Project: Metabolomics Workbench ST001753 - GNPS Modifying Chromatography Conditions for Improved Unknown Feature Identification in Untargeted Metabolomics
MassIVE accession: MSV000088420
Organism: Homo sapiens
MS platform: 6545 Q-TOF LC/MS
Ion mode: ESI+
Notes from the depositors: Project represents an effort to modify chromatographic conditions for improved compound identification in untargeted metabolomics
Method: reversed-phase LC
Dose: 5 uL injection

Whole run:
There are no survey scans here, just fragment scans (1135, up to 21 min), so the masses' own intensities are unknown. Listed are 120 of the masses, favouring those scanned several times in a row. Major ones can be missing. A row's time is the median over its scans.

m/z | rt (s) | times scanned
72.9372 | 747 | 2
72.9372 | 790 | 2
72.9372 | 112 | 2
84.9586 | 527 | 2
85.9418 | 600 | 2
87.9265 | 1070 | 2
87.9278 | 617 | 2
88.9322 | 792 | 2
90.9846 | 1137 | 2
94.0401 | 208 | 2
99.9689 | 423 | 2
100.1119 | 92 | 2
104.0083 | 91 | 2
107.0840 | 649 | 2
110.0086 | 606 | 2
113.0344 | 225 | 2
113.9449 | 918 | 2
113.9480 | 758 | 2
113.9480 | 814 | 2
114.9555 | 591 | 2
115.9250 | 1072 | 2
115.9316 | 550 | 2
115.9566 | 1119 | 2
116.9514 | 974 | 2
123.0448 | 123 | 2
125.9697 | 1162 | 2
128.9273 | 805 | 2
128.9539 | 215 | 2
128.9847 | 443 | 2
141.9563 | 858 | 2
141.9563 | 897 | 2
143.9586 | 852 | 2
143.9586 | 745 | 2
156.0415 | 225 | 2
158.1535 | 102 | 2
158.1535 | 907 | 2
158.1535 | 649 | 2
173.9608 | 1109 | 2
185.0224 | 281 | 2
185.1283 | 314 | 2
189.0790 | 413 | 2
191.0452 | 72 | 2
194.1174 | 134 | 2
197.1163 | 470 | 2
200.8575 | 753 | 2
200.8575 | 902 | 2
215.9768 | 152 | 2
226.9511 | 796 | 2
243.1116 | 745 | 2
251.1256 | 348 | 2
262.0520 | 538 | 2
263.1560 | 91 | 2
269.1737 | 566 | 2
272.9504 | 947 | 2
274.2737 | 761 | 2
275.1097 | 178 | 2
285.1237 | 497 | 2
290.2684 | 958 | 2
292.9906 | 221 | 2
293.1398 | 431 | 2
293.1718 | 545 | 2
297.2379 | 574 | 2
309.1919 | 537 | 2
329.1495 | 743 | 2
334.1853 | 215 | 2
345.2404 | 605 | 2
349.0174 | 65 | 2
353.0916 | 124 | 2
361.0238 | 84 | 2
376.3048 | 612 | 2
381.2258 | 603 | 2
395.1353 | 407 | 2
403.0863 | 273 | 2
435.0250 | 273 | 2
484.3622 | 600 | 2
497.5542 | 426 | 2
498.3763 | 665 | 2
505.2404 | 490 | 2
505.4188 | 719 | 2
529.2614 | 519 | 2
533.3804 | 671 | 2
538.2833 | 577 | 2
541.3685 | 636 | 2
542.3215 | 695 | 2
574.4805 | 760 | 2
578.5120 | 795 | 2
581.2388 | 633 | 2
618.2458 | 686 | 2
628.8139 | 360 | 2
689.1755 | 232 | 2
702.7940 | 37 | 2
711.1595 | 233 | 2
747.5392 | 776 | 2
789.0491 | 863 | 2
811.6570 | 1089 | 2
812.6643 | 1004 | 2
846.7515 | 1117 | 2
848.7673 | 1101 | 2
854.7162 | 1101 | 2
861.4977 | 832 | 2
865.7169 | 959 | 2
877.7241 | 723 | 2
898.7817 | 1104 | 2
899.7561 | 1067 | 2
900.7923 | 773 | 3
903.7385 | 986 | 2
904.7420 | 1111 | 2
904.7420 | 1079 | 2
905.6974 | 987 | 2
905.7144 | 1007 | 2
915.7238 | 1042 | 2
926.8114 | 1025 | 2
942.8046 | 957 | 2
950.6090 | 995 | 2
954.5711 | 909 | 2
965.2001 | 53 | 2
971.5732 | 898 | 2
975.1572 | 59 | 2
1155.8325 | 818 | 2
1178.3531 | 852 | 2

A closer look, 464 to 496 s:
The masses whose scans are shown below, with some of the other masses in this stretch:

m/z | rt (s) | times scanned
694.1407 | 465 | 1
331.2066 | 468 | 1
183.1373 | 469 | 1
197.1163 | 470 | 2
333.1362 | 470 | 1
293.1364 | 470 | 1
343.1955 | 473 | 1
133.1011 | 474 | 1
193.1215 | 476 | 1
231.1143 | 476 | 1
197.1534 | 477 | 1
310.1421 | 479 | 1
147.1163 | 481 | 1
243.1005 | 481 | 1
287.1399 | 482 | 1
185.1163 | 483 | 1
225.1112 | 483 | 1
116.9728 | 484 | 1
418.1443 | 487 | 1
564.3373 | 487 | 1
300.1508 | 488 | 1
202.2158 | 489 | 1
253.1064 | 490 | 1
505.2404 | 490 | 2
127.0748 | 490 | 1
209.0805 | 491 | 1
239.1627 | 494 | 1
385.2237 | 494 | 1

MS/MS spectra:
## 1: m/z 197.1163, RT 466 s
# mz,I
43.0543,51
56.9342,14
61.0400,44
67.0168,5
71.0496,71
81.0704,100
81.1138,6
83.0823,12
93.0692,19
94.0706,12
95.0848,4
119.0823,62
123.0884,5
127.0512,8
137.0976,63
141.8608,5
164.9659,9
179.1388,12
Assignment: Best ion formula, uncertain: C11H17O3+. This scan alone may not settle the call.
Fragment ions:
  43.0543 C3H7+ loss of C8H10O3
  67.0168 C4H3O+ loss of C7H14O2
  71.0496 C4H7O+ loss of C7H10O2
  81.0704 C6H9+ loss of C5H8O3
  93.0692 C7H9+ loss of C4H8O3

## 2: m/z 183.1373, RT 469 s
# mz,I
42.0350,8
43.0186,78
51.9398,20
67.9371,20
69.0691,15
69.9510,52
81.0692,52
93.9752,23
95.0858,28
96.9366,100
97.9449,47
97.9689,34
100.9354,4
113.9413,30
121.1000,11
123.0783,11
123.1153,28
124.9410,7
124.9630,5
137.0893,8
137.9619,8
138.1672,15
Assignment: Best ion formula, uncertain: C11H19O2+. Much of the strong signal is not assigned to this ion.

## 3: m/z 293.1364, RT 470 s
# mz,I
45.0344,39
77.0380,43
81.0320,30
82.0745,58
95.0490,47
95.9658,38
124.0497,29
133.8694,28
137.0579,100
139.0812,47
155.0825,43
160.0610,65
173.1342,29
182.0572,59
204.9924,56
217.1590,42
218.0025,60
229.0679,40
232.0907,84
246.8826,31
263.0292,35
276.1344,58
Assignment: Low-mass fragments fit 77.0380 C6H5+, 45.0344 C2H5O+.

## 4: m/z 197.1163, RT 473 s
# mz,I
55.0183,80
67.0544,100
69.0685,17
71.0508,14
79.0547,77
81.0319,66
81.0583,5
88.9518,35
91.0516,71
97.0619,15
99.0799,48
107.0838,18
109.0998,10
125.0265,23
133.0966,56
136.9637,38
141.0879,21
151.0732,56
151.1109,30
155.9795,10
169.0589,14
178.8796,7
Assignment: Best ion formula, uncertain: C11H17O3+.

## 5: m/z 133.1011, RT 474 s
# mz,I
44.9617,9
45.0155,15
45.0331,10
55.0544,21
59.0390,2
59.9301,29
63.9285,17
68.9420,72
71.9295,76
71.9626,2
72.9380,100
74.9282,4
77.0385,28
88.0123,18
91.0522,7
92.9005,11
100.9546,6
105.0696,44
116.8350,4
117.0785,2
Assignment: Best ion formula, uncertain: C10H13+. Much of the strong signal is not assigned to this ion.

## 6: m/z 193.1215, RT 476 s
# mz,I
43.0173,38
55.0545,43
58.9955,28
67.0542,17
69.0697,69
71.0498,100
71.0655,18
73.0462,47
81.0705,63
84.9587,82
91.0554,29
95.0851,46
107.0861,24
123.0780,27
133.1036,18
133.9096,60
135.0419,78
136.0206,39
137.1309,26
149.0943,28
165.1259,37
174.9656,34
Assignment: Best ion formula, uncertain: C12H17O2+.

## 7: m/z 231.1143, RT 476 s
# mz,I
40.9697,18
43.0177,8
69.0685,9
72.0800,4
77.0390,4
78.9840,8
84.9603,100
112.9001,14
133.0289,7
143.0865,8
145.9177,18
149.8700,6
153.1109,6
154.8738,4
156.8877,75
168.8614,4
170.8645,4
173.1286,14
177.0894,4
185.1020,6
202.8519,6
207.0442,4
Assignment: Low-mass fragments fit 143.0865 C11H11+, 43.0177 C2H3O+.

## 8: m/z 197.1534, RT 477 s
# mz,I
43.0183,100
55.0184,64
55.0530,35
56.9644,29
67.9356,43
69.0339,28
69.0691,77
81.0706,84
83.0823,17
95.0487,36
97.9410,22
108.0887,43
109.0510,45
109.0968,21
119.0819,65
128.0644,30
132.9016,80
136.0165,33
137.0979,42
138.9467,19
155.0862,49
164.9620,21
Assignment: Ion formula C12H21O2+; adduct and structure open. Much of the strong signal is not assigned to this ion.

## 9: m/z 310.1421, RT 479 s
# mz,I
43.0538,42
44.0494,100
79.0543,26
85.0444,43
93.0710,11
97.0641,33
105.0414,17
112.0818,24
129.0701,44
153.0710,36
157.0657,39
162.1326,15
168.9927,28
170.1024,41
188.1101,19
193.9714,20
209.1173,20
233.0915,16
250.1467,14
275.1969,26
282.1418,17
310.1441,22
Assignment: Low-mass fragments fit 170.1024 C6H12N5O+, 129.0701 C10H9+, 79.0543 C6H7+, 44.0494 C2H6N+, 43.0538 C3H7+.

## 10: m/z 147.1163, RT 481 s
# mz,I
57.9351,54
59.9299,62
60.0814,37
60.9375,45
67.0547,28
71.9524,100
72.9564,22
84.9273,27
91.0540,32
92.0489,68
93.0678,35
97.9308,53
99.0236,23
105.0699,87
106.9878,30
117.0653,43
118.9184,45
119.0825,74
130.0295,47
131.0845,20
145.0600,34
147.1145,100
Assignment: Precursor loses C3H6 to 105.0699, C4H8 to 91.0540. Low-mass fragments fit 105.0699 C8H9+, 91.0540 C7H7+, 67.0547 C5H7+.

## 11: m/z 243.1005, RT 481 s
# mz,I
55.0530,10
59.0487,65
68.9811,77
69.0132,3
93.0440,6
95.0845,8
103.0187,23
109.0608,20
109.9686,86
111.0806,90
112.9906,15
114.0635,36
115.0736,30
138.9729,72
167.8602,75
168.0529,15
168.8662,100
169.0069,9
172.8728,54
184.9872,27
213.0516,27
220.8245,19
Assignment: Low-mass fragments fit 59.0487 C3H7O+, 55.0530 C4H7+.

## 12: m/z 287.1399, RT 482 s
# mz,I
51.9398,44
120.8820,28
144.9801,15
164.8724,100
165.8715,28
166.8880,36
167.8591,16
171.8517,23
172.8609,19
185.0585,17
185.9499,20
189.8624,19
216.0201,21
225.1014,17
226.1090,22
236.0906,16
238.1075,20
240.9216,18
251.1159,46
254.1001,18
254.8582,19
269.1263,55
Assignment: C16H19N2O3+; most likely C16H18N2O3 as [M+H]+. No structure assigned. Much of the strong signal is not assigned to this ion.

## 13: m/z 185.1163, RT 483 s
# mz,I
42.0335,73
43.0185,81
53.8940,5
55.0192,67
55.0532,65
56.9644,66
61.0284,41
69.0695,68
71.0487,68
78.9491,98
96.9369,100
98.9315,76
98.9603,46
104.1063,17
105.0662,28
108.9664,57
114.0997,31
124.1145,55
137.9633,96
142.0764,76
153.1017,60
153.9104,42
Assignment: Low-mass fragments fit 104.1063 C5H14NO+, 69.0695 C5H9+, 61.0284 C2H5O2+, 55.0532 C4H7+, 43.0185 C2H3O+.

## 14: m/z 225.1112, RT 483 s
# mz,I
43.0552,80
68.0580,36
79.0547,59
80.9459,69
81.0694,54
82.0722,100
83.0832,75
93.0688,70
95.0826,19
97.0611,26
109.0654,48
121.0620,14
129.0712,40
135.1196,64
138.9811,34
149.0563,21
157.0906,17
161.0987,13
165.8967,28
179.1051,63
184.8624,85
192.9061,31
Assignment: Best ion formula, uncertain: C12H17O4+. This spectrum alone may not be enough to confirm it. Much of the strong signal is not assigned to this ion.

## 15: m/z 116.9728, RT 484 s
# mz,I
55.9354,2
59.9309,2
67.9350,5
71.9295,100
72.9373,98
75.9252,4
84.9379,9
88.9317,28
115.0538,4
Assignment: Reads as inorganic or metal-containing ion.

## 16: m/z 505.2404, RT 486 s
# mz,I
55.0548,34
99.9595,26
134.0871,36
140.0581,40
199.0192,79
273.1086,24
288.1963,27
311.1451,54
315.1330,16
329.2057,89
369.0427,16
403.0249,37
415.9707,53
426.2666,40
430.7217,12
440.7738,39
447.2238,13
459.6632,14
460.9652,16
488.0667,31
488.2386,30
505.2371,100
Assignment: Best ion formula, uncertain: C25H38NaO9+.

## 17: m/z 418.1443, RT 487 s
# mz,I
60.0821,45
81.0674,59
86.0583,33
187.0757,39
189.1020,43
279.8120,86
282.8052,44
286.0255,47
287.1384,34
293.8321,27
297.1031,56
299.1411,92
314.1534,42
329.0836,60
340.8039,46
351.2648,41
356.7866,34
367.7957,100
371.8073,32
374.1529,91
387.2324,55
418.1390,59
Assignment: Precursor loses CO2 to 374.1529.

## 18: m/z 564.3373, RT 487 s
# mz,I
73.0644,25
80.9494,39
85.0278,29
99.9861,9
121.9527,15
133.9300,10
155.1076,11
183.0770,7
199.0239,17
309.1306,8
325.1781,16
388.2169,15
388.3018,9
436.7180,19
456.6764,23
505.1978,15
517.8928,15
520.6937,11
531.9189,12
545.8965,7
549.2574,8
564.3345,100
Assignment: Precursor loses C6H8O6 to 388.3018. Low-mass fragments fit 155.1076 C9H15O2+, 85.0278 C4H5O2+.

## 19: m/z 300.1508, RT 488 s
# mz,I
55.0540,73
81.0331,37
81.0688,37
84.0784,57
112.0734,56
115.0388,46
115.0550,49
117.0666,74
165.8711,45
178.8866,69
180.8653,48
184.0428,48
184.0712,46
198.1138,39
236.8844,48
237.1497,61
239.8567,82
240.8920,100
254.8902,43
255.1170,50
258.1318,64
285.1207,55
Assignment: Low-mass fragments fit 115.0550 C9H7+, 115.0388 C5H7O3+, 55.0540 C4H7+.

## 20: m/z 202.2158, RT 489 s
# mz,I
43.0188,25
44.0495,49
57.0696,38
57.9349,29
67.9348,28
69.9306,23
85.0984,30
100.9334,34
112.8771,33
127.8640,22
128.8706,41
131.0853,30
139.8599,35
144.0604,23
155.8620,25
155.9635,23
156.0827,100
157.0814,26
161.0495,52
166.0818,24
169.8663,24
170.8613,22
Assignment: Low-mass fragments fit 57.0696 C4H9+, 44.0495 C2H6N+.

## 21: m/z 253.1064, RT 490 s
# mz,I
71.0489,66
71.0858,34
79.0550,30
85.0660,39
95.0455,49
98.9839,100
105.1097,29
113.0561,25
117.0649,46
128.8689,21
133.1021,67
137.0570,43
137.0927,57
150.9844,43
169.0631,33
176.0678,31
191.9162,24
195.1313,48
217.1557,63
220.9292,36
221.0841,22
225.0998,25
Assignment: Low-mass fragments fit 133.1021 C10H13+, 117.0649 C4H9N2O2+, 79.0550 C6H7+, 71.0858 C5H11+.

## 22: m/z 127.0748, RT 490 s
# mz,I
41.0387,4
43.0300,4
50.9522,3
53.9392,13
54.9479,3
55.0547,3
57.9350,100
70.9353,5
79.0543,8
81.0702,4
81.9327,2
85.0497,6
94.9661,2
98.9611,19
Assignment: Best ion formula, uncertain: C7H11O2+. This spectrum alone may not be enough to confirm it. Much of the strong signal is not assigned to this ion.

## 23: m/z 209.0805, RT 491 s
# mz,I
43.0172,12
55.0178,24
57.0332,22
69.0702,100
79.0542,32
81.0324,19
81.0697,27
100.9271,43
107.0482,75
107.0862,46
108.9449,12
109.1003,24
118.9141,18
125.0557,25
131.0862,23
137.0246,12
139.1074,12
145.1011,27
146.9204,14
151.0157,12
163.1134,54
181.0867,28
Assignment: C11H13O4+; most likely C11H12O4 as [M+H]+. No structure assigned.
Fragment ions:
  43.0172 C2H3O+ loss of C9H10O3
  55.0178 C3H3O+ loss of C8H10O3
  57.0332 C3H5O+ loss of C8H8O3
  69.0702 C5H9+ loss of C6H4O4
  79.0542 C6H7+ loss of C5H6O4
  81.0324 C5H5O+ loss of C6H8O3
  81.0697 C6H9+ loss of C5H4O4
  107.0482 C7H7O+ loss of C4H6O3
  107.0862 C8H11+ loss of C3H2O4
  109.1003 C8H13+ loss of C3O4
  131.0862 C10H11+ loss of CH2O4
  181.0867 C10H13O3+ loss of CO

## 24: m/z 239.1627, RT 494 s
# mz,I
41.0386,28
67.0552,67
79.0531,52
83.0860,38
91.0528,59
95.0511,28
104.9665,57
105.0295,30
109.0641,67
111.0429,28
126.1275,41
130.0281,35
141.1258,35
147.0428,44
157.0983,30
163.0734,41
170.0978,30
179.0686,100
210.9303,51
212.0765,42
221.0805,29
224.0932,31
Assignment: Best ion formula, uncertain: C14H23O3+. This spectrum alone may not be enough to confirm it. Much of the strong signal is not assigned to this ion.

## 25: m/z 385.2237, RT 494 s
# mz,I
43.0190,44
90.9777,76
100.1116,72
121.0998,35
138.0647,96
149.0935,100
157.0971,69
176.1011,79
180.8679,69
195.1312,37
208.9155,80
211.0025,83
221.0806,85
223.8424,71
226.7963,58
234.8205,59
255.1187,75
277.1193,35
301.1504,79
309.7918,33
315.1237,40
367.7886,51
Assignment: Low-mass fragments fit 100.1116 C6H14N+, 43.0190 C2H3O+.

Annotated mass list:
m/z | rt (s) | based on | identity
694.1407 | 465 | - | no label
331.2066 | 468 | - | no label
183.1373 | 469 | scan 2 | tentatively C11H19O2+ (the spectrum may be mixed)
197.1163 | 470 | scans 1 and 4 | tentatively C11H17O3+
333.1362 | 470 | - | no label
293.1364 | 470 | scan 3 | no label
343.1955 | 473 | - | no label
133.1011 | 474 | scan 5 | tentatively C10H13+ (the spectrum may be mixed)
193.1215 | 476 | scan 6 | tentatively C12H17O2+
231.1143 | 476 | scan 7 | no label
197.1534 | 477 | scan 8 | probably C12H21O2+ (the spectrum may be mixed)
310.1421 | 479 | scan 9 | no label
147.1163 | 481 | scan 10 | no label
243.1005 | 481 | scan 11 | no label
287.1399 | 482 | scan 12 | probably C16H18N2O3 [M+H]+ (the spectrum may be mixed)
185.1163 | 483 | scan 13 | no label
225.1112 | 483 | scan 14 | tentatively C12H17O4+ (the spectrum may be mixed)
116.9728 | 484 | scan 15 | probably an inorganic or metal-containing ion
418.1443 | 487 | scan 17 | no label
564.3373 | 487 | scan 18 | no label
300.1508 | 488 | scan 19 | no label
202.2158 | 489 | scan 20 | no label
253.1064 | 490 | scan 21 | no label
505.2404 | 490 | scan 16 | tentatively C25H38NaO9+
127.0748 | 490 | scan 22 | tentatively C7H11O2+ (the spectrum may be mixed)
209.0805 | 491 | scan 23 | probably C11H12O4 [M+H]+
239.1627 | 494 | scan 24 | tentatively C14H23O3+ (the spectrum may be mixed)
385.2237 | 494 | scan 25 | no label